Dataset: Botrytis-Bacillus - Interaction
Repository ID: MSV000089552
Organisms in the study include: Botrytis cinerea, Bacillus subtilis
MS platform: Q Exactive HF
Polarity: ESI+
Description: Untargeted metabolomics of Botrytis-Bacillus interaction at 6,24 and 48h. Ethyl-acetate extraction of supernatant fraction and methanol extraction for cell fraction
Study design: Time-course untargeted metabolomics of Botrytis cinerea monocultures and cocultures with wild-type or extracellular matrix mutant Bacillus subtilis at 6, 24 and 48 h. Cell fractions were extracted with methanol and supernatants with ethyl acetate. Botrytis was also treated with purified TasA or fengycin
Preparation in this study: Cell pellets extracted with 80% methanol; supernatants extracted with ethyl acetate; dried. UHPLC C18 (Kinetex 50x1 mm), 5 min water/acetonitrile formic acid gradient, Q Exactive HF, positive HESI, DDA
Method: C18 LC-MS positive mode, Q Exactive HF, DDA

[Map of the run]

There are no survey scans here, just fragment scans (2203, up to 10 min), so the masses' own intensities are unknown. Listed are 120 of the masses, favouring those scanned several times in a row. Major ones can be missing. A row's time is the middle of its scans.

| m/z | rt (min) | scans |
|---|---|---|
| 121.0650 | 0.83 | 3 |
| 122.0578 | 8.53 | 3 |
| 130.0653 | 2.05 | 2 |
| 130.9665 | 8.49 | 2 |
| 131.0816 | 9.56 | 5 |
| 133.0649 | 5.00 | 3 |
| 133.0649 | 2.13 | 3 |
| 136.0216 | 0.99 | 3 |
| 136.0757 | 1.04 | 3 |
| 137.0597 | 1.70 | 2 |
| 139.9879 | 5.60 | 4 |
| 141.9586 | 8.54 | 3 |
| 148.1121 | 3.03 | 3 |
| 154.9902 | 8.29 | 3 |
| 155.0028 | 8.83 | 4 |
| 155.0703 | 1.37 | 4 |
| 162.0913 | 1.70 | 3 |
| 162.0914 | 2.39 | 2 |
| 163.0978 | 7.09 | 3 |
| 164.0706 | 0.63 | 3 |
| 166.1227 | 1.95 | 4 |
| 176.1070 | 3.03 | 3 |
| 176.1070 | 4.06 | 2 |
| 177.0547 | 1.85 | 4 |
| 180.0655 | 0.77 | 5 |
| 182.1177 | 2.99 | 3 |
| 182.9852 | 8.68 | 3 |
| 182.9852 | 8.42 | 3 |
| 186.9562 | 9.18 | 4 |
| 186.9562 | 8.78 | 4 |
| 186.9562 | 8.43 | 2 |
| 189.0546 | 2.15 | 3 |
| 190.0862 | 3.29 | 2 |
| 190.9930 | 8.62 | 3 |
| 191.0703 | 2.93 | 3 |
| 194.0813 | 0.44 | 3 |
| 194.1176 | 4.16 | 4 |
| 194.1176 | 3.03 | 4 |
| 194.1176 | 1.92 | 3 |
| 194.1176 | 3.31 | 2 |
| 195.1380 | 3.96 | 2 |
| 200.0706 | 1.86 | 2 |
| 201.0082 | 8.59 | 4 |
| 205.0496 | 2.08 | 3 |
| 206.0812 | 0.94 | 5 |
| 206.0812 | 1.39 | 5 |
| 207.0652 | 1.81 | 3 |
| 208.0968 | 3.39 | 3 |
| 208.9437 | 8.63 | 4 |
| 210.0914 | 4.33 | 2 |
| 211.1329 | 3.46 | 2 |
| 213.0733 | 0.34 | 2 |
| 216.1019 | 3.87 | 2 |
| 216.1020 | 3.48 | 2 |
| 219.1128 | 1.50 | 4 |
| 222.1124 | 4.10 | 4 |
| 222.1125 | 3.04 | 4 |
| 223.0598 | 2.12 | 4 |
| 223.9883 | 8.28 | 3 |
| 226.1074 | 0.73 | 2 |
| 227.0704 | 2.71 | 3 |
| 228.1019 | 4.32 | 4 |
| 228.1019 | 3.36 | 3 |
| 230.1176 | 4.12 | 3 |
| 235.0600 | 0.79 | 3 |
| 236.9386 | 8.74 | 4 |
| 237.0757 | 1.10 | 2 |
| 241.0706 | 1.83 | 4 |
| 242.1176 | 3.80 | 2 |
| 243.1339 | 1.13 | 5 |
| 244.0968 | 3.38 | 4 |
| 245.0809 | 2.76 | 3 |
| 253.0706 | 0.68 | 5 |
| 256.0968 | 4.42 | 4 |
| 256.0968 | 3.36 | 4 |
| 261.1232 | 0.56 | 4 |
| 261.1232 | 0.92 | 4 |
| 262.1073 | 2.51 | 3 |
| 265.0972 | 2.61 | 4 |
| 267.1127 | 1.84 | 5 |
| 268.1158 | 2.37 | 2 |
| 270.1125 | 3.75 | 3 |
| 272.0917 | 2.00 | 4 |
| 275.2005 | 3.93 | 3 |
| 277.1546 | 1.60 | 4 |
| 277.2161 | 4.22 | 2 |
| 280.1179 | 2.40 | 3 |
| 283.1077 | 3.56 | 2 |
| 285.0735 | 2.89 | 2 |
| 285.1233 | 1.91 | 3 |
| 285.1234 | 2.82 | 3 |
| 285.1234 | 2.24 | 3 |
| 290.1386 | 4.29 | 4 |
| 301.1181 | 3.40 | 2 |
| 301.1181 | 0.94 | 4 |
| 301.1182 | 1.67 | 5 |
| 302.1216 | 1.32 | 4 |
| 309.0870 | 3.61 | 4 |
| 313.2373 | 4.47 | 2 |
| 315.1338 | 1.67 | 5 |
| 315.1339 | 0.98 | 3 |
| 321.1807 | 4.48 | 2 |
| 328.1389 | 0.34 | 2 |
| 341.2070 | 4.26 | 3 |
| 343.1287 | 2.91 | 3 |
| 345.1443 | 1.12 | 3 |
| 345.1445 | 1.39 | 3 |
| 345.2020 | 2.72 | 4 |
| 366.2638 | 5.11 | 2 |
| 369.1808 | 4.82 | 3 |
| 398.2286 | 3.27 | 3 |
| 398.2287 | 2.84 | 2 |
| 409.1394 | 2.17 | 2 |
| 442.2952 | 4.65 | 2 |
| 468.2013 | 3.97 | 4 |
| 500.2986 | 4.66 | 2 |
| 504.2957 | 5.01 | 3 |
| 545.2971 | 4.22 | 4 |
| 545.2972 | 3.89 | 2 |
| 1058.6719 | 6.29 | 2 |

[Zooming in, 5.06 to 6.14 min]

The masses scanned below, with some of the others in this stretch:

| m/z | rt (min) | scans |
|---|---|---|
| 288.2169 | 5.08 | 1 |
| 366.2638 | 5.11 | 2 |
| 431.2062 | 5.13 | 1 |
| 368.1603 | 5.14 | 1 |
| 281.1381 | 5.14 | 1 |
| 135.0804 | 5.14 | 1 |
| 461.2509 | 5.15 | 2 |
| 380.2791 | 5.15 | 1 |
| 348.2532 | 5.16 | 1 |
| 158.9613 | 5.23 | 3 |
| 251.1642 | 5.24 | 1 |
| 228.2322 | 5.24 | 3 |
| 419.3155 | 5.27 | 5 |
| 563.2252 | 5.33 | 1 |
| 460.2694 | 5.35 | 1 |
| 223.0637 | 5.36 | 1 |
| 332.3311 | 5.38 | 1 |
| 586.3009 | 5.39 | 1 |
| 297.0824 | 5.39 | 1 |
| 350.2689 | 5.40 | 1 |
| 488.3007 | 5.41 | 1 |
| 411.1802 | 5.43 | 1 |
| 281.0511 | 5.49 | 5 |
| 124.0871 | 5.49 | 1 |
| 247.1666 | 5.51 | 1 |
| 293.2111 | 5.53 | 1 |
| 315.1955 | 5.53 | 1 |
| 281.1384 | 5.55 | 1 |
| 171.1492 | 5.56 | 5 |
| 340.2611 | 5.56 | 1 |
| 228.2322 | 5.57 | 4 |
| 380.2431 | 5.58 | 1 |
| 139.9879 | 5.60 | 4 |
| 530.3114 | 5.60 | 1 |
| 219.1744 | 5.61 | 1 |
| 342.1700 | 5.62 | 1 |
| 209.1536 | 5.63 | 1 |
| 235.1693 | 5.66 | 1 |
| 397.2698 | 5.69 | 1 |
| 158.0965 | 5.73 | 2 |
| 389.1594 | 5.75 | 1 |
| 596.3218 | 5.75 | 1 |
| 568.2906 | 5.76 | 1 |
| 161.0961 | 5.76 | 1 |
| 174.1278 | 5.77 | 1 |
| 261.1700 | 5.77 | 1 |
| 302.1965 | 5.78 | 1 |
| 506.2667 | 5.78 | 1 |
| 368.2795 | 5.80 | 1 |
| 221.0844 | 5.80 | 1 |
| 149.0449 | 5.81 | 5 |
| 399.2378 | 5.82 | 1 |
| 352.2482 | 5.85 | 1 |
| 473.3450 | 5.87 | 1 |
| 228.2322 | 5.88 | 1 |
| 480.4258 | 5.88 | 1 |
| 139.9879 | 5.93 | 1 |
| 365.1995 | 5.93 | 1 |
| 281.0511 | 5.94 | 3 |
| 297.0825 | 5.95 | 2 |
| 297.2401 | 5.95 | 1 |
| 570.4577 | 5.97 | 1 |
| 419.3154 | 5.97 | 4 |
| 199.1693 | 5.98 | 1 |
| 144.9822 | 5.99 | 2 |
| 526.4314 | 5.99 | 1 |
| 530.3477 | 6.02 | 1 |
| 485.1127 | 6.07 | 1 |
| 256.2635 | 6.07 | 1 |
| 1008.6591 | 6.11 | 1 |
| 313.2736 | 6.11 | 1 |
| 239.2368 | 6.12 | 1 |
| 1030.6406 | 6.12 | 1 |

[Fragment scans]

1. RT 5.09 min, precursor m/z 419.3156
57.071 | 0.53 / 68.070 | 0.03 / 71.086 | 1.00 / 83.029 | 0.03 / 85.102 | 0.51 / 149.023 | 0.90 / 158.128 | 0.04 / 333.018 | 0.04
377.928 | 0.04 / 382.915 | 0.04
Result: C26H43O4+; most likely C26H42O4 as [M+H]+. No structure assigned. (p = 0.97).
Assigned peaks:
m/z 57.071 C4H9+
m/z 71.086 C5H11+
m/z 85.102 C6H13+
m/z 149.023 C8H5O3+

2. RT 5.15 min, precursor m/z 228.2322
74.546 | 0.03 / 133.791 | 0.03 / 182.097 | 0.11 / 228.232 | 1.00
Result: The ion is C14H30NO+. A better scan would help confirm this.

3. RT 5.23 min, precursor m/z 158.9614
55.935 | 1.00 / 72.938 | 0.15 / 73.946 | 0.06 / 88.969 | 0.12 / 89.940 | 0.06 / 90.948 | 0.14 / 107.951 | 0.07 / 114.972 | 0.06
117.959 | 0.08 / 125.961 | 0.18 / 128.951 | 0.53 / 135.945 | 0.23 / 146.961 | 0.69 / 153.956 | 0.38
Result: Reads as salt cluster ion. (p = 0.80)

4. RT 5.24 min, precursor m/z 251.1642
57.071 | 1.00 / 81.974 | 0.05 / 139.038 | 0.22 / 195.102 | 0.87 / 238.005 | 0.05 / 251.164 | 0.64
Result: [M+H]+ of C15H22O3; best candidate, uncertain: 3,5-Di-Tert-Butyl-4-Hydroxybenzoic Acid, CC(C)(C)c1cc(C(=O)O)cc(C(C)(C)C)c1O. A better scan would help confirm this. (p = 0.55).
Assigned peaks:
m/z 57.071 C4H9+
m/z 139.038 C7H7O3+
m/z 195.102 C11H15O3+ (loss of C4H8)
m/z 251.164 C15H23O3+ (precursor)
Ranked candidates for C15H22O3 [M+H]+:
0.55 3,5-Di-Tert-Butyl-4-Hydroxybenzoic Acid, CC(C)(C)c1cc(C(=O)O)cc(C(C)(C)C)c1O
0.45 none of these

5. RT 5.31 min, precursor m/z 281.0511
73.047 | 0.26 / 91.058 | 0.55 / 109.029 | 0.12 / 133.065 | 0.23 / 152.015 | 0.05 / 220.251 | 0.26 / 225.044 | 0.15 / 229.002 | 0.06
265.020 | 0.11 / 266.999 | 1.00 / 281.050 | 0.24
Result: Reads as siloxane background ion. (p = 0.95)

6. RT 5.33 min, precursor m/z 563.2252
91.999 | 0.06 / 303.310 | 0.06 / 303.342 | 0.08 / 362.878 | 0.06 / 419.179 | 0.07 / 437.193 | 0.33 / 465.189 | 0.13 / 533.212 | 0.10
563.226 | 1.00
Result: C30H36NaO9+; most likely C30H36O9 as [M+Na]+. No structure assigned.

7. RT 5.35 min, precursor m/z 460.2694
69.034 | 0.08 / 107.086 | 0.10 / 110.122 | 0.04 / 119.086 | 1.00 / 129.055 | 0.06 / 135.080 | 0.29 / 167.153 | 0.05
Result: The ion is C26H38NO6+. A better scan would help confirm this. (p = 0.93).
Assigned peaks:
m/z 69.034 C4H5O+
m/z 107.086 C8H11+
m/z 119.086 C9H11+
m/z 129.055 C6H9O3+
m/z 135.080 C9H11O+

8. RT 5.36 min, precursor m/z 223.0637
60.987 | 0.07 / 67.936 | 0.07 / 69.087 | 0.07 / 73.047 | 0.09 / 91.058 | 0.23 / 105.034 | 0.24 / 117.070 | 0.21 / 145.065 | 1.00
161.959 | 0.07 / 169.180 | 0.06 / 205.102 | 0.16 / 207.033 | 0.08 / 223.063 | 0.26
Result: Reads as metal adduct ion. A better scan would help confirm this. (p = 0.82)

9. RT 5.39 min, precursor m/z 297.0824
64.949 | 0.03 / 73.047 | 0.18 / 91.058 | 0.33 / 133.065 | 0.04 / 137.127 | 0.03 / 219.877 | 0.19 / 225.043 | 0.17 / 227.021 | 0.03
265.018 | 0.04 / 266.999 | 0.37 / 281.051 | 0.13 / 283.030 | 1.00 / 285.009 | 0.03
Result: Likely iron adduct ion: FeC10H25O4S+. (p = 0.68)

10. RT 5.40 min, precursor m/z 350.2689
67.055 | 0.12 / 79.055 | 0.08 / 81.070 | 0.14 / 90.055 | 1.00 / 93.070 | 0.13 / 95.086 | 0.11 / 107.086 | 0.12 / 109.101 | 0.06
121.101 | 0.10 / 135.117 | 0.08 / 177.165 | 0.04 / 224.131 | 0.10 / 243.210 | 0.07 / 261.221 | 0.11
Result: A weak lead: FA 18:3 amide of alanine, C21H35NO3, [M+H]+. (p = 0.74).
Assigned peaks:
m/z 67.055 C5H7+
m/z 79.055 C6H7+
m/z 81.070 C6H9+
m/z 90.055 C3H8NO2+
m/z 93.070 C7H9+
m/z 95.086 C7H11+
m/z 107.086 C8H11+
m/z 109.101 C8H13+
m/z 121.101 C9H13+
m/z 135.117 C10H15+
m/z 177.165 C13H21+
m/z 261.221 C18H29O+ (loss of C3H7NO2)

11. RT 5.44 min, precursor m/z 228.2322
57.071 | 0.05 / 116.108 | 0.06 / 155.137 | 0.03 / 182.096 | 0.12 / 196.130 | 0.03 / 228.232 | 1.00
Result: C14H30NO+; most likely C14H29NO as [M+H]+. No structure assigned.

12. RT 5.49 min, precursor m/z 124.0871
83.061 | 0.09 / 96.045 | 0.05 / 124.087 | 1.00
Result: Ion formula probably C6H10N3+. A better scan would help confirm this. (p = 0.88).
Assigned peaks:
m/z 83.061 C4H7N2+ (loss of C2H3N)
m/z 124.087 C6H10N3+ (precursor)

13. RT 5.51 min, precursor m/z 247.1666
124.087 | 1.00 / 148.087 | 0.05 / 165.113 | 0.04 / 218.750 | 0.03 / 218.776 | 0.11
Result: Ion formula probably C12H19N6+. (p = 0.74).
Assigned peaks:
m/z 124.087 C6H10N3+
m/z 148.087 C8H10N3+ (loss of C4H9N3)

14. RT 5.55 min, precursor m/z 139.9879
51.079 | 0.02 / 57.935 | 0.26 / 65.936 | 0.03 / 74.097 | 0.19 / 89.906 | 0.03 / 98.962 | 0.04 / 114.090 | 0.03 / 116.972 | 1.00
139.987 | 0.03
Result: Reads as inorganic or metal-containing ion. A better scan would help confirm this. (p = 0.78)

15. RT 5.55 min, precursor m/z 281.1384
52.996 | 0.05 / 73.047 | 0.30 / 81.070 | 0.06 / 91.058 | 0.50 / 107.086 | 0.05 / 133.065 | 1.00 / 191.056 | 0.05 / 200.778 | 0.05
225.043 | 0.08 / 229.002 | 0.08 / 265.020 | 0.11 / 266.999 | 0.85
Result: The ion is C15H21O5+. A better scan would help confirm this. Much of the strong signal is not assigned to this ion.

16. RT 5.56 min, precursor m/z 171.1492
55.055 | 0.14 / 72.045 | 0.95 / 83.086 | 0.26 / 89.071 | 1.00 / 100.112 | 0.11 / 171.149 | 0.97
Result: C9H19N2O+; most likely C9H18N2O as [M+H]+. No structure assigned. (p = 0.90).
Assigned peaks:
m/z 55.055 C4H7+
m/z 72.045 C3H6NO+ (loss of C6H13N)
m/z 83.086 C6H11+ (loss of C3H8N2O)
m/z 89.071 C3H9N2O+ (loss of C6H10)
m/z 100.112 C6H14N+ (loss of C3H5NO)
m/z 171.149 C9H19N2O+ (precursor)
Ranked candidates for C9H18N2O [M+H]+:
0.28 3-Cyclohexyl-1,1-dimethylurea, CN(C)C(=O)NC1CCCCC1
0.72 none of these

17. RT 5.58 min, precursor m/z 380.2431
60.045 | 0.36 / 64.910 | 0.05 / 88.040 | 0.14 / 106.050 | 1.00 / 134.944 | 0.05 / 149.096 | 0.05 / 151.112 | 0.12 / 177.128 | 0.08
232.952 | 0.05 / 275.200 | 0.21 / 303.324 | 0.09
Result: C21H34NO5+; most likely C21H33NO5 as [M+H]+. No structure assigned. (p = 0.88).
Assigned peaks:
m/z 60.045 C2H6NO+
m/z 88.040 C3H6NO2+
m/z 106.050 C3H8NO3+
m/z 149.096 C10H13O+
m/z 151.112 C10H15O+
m/z 177.128 C12H17O+
m/z 275.200 C18H27O2+

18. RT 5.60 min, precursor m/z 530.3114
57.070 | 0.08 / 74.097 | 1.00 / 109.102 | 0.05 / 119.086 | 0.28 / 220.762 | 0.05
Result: Ranked ion formulas (unconfirmed): C30H44NO7+ 0.68. Under C30H44NO7+: peaks explained: 119.086 C9H11+, 109.102 C8H13+, 74.097 C4H12N+, 57.070 C4H9+.

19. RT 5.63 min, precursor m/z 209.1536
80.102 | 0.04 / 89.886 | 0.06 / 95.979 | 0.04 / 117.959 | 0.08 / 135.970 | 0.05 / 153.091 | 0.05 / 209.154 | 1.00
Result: Ion formula probably C13H21O2+. A better scan would help confirm this.

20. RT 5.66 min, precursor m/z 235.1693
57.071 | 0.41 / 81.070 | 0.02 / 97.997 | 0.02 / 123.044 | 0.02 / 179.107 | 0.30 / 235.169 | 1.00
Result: Likely 3,5-Ditert-butyl-4-hydroxybenzaldehyde, CC(C)(C)c1cc(C=O)cc(C(C)(C)C)c1O (C15H22O2, [M+H]+). (p = 0.88).
Assigned peaks:
m/z 57.071 C4H9+
m/z 81.070 C6H9+
m/z 123.044 C7H7O2+
m/z 179.107 C11H15O2+ (loss of C4H8)
m/z 235.169 C15H23O2+ (precursor)
Ranked candidates for C15H22O2 [M+H]+:
0.88 3,5-Ditert-butyl-4-hydroxybenzaldehyde, CC(C)(C)c1cc(C=O)cc(C(C)(C)C)c1O
0.06 3,5-Di-tert-butylsalicylaldehyde, CC(C)(C)c1cc(C=O)c(O)c(C(C)(C)C)c1
0.06 none of these

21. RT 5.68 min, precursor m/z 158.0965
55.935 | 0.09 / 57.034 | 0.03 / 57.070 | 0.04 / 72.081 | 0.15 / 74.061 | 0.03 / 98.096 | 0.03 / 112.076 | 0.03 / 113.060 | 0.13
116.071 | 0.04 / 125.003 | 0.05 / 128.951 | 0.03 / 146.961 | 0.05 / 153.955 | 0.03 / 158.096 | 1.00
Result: Ion formula probably C11H12N+. May be an in-source fragment.

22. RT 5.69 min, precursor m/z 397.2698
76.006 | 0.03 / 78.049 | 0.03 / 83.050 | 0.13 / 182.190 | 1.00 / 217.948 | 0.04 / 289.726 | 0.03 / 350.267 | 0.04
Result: Ion formula probably C21H37N2O5+. A better scan would help confirm this. (p = 0.72).
Assigned peaks:
m/z 83.050 C5H7O+
m/z 182.190 C12H24N+

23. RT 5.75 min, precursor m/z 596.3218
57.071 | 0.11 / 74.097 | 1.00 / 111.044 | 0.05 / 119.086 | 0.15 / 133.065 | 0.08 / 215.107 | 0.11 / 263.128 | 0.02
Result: Ranked ion formulas (unconfirmed): C34H46NO8+ 0.75. The first would be C34H45NO8 as [M+H]+. Under C34H46NO8+: peaks explained: 215.107 C14H15O2+, 133.065 C9H9O+, 119.086 C9H11+, 111.044 C6H7O2+, 74.097 C4H12N+, 57.071 C4H9+.

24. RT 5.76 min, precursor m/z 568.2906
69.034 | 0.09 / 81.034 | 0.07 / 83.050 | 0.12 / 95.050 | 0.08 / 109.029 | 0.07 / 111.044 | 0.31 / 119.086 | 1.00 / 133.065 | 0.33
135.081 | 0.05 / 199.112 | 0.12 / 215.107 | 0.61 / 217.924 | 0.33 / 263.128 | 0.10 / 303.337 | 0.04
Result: Ion formula probably C32H42NO8+. (p = 0.51).
Assigned peaks:
m/z 69.034 C4H5O+
m/z 81.034 C5H5O+
m/z 83.050 C5H7O+
m/z 95.050 C6H7O+
m/z 109.029 C6H5O2+
m/z 111.044 C6H7O2+
m/z 119.086 C9H11+
m/z 133.065 C9H9O+
m/z 135.081 C9H11O+
m/z 199.112 C14H15O+
m/z 215.107 C14H15O2+
m/z 263.128 C15H19O4+

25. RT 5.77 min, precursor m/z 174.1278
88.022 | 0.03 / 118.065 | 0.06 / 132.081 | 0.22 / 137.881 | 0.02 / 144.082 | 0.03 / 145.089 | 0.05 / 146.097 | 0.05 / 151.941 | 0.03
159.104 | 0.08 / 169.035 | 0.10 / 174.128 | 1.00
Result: [M+H]+ of C12H15N; best candidate, uncertain: 2,2,4-Trimethyl-1,2-dihydroquinoline, CC1=CC(C)(C)Nc2ccccc21. (p = 0.64).
Assigned peaks:
m/z 118.065 C8H8N+ (loss of C4H8)
m/z 132.081 C9H10N+ (loss of C3H6)
m/z 144.082 C10H10N+ (loss of C2H6)
m/z 145.089 C10H11N+•
m/z 146.097 C10H12N+ (loss of C2H4)
m/z 159.104 C11H13N+•
m/z 174.128 C12H16N+ (precursor)
Ranked candidates for C12H15N [M+H]+:
0.64 2,2,4-Trimethyl-1,2-dihydroquinoline, CC1=CC(C)(C)Nc2ccccc21
0.36 none of these

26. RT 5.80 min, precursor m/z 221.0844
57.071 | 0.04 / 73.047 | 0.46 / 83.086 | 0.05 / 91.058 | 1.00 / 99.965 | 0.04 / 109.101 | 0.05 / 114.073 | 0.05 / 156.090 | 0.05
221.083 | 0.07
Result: Reads as metal adduct ion. A better scan would help confirm this. (p = 0.95)

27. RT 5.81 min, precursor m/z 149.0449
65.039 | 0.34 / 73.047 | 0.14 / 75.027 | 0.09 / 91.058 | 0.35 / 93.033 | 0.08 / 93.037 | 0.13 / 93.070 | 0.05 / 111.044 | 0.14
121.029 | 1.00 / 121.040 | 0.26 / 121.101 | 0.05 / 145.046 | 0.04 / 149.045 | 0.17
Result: Small ions: 111.044 C6H7O2+.

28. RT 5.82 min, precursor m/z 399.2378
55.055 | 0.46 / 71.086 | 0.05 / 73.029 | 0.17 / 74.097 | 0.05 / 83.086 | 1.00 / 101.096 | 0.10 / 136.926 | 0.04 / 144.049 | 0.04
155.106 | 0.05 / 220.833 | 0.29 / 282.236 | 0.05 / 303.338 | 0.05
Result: C21H35O7+; most likely C21H34O7 as [M+H]+. No structure assigned. (p = 0.74).
Assigned peaks:
m/z 55.055 C4H7+
m/z 71.086 C5H11+
m/z 73.029 C3H5O2+
m/z 83.086 C6H11+
m/z 101.096 C6H13O+
m/z 155.106 C9H15O2+

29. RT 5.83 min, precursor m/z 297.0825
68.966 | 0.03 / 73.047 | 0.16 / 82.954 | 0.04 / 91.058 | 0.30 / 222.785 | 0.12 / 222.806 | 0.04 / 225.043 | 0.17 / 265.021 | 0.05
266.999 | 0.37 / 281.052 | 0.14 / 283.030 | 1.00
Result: Likely iron adduct ion: FeC10H25O4S+. (p = 0.68)

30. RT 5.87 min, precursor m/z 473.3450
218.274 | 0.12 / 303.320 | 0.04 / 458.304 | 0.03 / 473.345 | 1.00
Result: Ion formula probably C24H50NaO7+. This ion alone may not settle the call.

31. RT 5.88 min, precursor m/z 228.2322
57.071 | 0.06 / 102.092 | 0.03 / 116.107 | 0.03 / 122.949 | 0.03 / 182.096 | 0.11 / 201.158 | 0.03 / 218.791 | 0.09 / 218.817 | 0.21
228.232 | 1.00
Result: The ion is C14H30NO+. A better scan would help confirm this.

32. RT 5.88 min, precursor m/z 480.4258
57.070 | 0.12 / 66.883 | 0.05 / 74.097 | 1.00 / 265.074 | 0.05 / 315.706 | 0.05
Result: Ion formula probably C26H58NO6+. (p = 0.85). Class: Organooxygen compounds. A better scan would help confirm this.
Assigned peaks:
m/z 57.070 C4H9+

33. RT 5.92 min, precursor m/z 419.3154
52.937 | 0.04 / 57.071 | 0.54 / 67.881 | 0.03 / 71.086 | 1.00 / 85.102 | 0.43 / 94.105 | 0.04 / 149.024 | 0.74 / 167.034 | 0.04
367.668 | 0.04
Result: C26H43O4+; most likely C26H42O4 as [M+H]+. No structure assigned. (p = 0.98).
Assigned peaks:
m/z 57.071 C4H9+
m/z 71.086 C5H11+
m/z 85.102 C6H13+
m/z 149.024 C8H5O3+
m/z 167.034 C8H7O4+

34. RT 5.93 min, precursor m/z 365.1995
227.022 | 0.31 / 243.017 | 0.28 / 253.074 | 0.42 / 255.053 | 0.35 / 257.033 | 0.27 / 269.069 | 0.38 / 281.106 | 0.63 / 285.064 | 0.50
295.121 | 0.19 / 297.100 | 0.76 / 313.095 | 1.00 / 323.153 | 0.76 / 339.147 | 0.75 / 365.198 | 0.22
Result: Likely iron adduct ion: FeC16H37O5+. (p = 0.78)

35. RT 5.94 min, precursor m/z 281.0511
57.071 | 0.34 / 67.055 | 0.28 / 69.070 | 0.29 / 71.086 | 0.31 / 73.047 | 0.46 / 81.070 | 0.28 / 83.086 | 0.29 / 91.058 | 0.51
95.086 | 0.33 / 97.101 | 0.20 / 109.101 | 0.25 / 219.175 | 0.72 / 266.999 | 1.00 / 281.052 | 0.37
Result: Reads as siloxane background ion. A better scan would help confirm this. (p = 0.93)

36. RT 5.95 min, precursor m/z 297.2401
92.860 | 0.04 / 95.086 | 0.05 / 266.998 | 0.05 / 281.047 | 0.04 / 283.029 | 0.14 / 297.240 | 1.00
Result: Reads as siloxane background ion. A better scan would help confirm this. (p = 0.93)

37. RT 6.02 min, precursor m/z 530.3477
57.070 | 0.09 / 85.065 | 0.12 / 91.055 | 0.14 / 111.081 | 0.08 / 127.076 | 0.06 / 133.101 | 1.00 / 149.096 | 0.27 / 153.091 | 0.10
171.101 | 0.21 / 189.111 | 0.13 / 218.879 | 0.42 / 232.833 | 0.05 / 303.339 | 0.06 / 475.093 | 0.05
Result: C31H48NO6+; most likely C31H44O6 as [M+NH4]+. No structure assigned. (p = 0.86).
Assigned peaks:
m/z 57.070 C4H9+
m/z 85.065 C5H9O+
m/z 91.055 C7H7+
m/z 111.081 C7H11O+
m/z 127.076 C7H11O2+
m/z 133.101 C10H13+
m/z 149.096 C10H13O+
m/z 153.091 C9H13O2+
m/z 171.101 C9H15O3+

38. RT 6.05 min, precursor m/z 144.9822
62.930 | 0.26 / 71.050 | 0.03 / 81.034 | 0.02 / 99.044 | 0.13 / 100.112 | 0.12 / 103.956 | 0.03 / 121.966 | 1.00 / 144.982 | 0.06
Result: Reads as inorganic or metal-containing ion. (p = 0.80)

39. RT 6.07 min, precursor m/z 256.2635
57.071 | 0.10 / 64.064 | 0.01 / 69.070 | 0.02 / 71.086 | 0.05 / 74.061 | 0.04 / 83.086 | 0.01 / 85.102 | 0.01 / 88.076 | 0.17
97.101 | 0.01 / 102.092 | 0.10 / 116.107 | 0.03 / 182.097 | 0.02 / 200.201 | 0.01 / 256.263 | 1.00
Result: [M+H]+ of C16H33NO; probably Palmitamide, CCCCCCCCCCCCCCCC(N)=O or a near isomer. (p = 0.88). Class: Fatty Acyls.
Assigned peaks:
m/z 57.071 C4H9+
m/z 69.070 C5H9+
m/z 71.086 C5H11+
m/z 74.061 C3H8NO+
m/z 83.086 C6H11+
m/z 85.102 C6H13+
m/z 88.076 C4H10NO+
m/z 97.101 C7H13+
m/z 102.092 C5H12NO+
m/z 116.107 C6H14NO+
m/z 200.201 C12H26NO+ (loss of C4H8)
m/z 256.263 C16H34NO+ (precursor)

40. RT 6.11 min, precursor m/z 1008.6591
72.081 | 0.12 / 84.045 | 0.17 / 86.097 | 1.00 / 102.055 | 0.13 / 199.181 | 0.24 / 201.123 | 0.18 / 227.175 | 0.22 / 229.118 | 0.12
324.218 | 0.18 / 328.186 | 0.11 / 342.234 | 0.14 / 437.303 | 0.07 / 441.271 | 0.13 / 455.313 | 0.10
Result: C51H90N7O13+; most likely C51H89N7O13 as [M+H]+. No structure assigned. (p = 0.99). Class: Peptidomimetics.
Assigned peaks:
m/z 72.081 C4H10N+
m/z 84.045 C4H6NO+
m/z 86.097 C5H12N+
m/z 102.055 C4H8NO2+
m/z 199.181 C11H23N2O+
m/z 201.123 C9H17N2O3+
m/z 227.175 C12H23N2O2+
m/z 229.118 C10H17N2O4+
m/z 324.218 C18H30NO4+

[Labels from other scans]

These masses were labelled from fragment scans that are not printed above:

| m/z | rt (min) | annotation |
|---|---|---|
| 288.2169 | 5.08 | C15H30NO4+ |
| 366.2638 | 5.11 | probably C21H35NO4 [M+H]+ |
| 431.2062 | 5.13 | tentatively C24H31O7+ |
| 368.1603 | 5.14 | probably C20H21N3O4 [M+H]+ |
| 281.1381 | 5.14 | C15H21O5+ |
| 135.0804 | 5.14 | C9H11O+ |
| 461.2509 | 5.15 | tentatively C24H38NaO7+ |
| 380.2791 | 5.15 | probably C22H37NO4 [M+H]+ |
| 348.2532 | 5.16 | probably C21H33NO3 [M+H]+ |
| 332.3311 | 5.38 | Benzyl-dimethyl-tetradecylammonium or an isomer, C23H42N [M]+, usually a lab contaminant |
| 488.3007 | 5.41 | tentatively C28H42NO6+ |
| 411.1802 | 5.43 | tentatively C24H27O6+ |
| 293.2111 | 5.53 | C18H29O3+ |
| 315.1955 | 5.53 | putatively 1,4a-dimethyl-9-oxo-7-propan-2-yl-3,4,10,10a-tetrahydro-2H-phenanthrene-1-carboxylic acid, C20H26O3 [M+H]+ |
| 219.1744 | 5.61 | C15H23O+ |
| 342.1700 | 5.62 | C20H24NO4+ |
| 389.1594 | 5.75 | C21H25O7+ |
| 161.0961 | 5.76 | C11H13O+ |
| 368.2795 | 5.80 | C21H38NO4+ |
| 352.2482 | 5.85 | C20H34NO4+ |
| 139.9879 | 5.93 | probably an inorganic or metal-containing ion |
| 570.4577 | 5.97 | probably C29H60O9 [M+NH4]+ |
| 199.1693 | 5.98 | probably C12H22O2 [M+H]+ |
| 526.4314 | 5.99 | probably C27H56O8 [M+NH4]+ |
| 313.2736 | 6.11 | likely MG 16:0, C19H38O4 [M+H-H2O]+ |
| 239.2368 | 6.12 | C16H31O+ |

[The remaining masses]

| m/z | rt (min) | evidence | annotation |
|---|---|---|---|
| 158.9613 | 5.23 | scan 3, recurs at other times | probably a salt cluster ion (perhaps background, or a peak's tail) |
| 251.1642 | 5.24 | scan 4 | tentatively 3,5-Di-Tert-Butyl-4-Hydroxybenzoic Acid, C15H22O3 [M+H]+, usually a lab contaminant |
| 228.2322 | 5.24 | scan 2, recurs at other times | probably C14H30NO+ (perhaps background, or a peak's tail) |
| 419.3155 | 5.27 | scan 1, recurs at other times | probably C26H42O4 [M+H]+ (perhaps background, or a peak's tail) |
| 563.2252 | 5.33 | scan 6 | probably C30H36O9 [M+Na]+ |
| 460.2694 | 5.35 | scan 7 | probably C26H38NO6+ |
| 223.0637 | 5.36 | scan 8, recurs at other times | probably a metal adduct ion (perhaps background, or a peak's tail) |
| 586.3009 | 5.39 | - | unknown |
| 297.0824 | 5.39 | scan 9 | probably an iron adduct ion |
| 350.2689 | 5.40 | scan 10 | tentatively FA 18:3 amide of alanine, C21H35NO3 [M+H]+ |
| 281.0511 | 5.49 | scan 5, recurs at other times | probably a siloxane background ion (perhaps background, or a peak's tail) |
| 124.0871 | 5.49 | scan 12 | tentatively C6H10N3+ |
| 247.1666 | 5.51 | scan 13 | tentatively C12H19N6+ |
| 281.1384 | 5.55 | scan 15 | probably C15H21O5+ (the spectrum may be mixed) |
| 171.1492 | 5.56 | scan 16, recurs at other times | probably C9H18N2O [M+H]+ (perhaps background, or a peak's tail) |
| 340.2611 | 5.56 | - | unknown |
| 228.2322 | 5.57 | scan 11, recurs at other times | probably C14H29NO [M+H]+ (perhaps background, or a peak's tail) |
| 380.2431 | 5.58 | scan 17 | probably C21H33NO5 [M+H]+ |
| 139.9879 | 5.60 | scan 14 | probably an inorganic or metal-containing ion |
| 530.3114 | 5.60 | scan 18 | unknown |
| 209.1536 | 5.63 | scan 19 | tentatively C13H21O2+ |
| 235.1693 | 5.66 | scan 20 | likely 3,5-Ditert-butyl-4-hydroxybenzaldehyde, C15H22O2 [M+H]+, usually a lab contaminant |
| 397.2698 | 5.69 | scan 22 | tentatively C21H37N2O5+ |
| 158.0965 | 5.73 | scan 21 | tentatively C11H12N+ |
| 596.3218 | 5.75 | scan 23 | unknown |
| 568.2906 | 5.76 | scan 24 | tentatively C32H42NO8+ |
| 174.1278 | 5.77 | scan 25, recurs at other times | tentatively 2,2,4-Trimethyl-1,2-dihydroquinoline, C12H15N [M+H]+, usually a lab contaminant (perhaps background, or a peak's tail) |
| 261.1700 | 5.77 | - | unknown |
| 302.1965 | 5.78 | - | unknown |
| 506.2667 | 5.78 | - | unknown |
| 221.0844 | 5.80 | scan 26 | probably a metal adduct ion |
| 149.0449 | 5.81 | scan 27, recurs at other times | unknown (perhaps background, or a peak's tail) |
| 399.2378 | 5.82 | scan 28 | probably C21H34O7 [M+H]+ |
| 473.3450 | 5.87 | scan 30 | tentatively C24H50NaO7+ |
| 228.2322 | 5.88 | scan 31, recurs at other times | probably C14H30NO+ (perhaps background, or a peak's tail) |
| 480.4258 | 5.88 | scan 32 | tentatively C26H58NO6+ |
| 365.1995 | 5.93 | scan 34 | probably an iron adduct ion |
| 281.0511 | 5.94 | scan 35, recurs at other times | probably a siloxane background ion (perhaps background, or a peak's tail) |
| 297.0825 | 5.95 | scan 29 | probably an iron adduct ion |
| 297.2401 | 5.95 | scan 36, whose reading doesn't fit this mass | unknown |
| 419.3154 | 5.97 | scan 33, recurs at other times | probably C26H42O4 [M+H]+ (perhaps background, or a peak's tail) |
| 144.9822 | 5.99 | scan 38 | probably an inorganic or metal-containing ion |
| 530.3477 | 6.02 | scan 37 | probably C31H44O6 [M+NH4]+ |
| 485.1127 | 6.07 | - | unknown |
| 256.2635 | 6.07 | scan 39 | likely Palmitamide or an isomer, C16H33NO [M+H]+, usually a lab contaminant |
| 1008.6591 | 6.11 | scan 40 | probably C51H89N7O13 [M+H]+ |
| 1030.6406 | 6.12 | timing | probably [M+Na]+ of the molecule that gives 1008.6591 (C51H89N7O13) |

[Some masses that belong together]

- At 6.11 min, 2 masses probably come from one molecule, C51H89N7O13: 1008.6591 [M+H]+ and 1030.6406 [M+Na]+.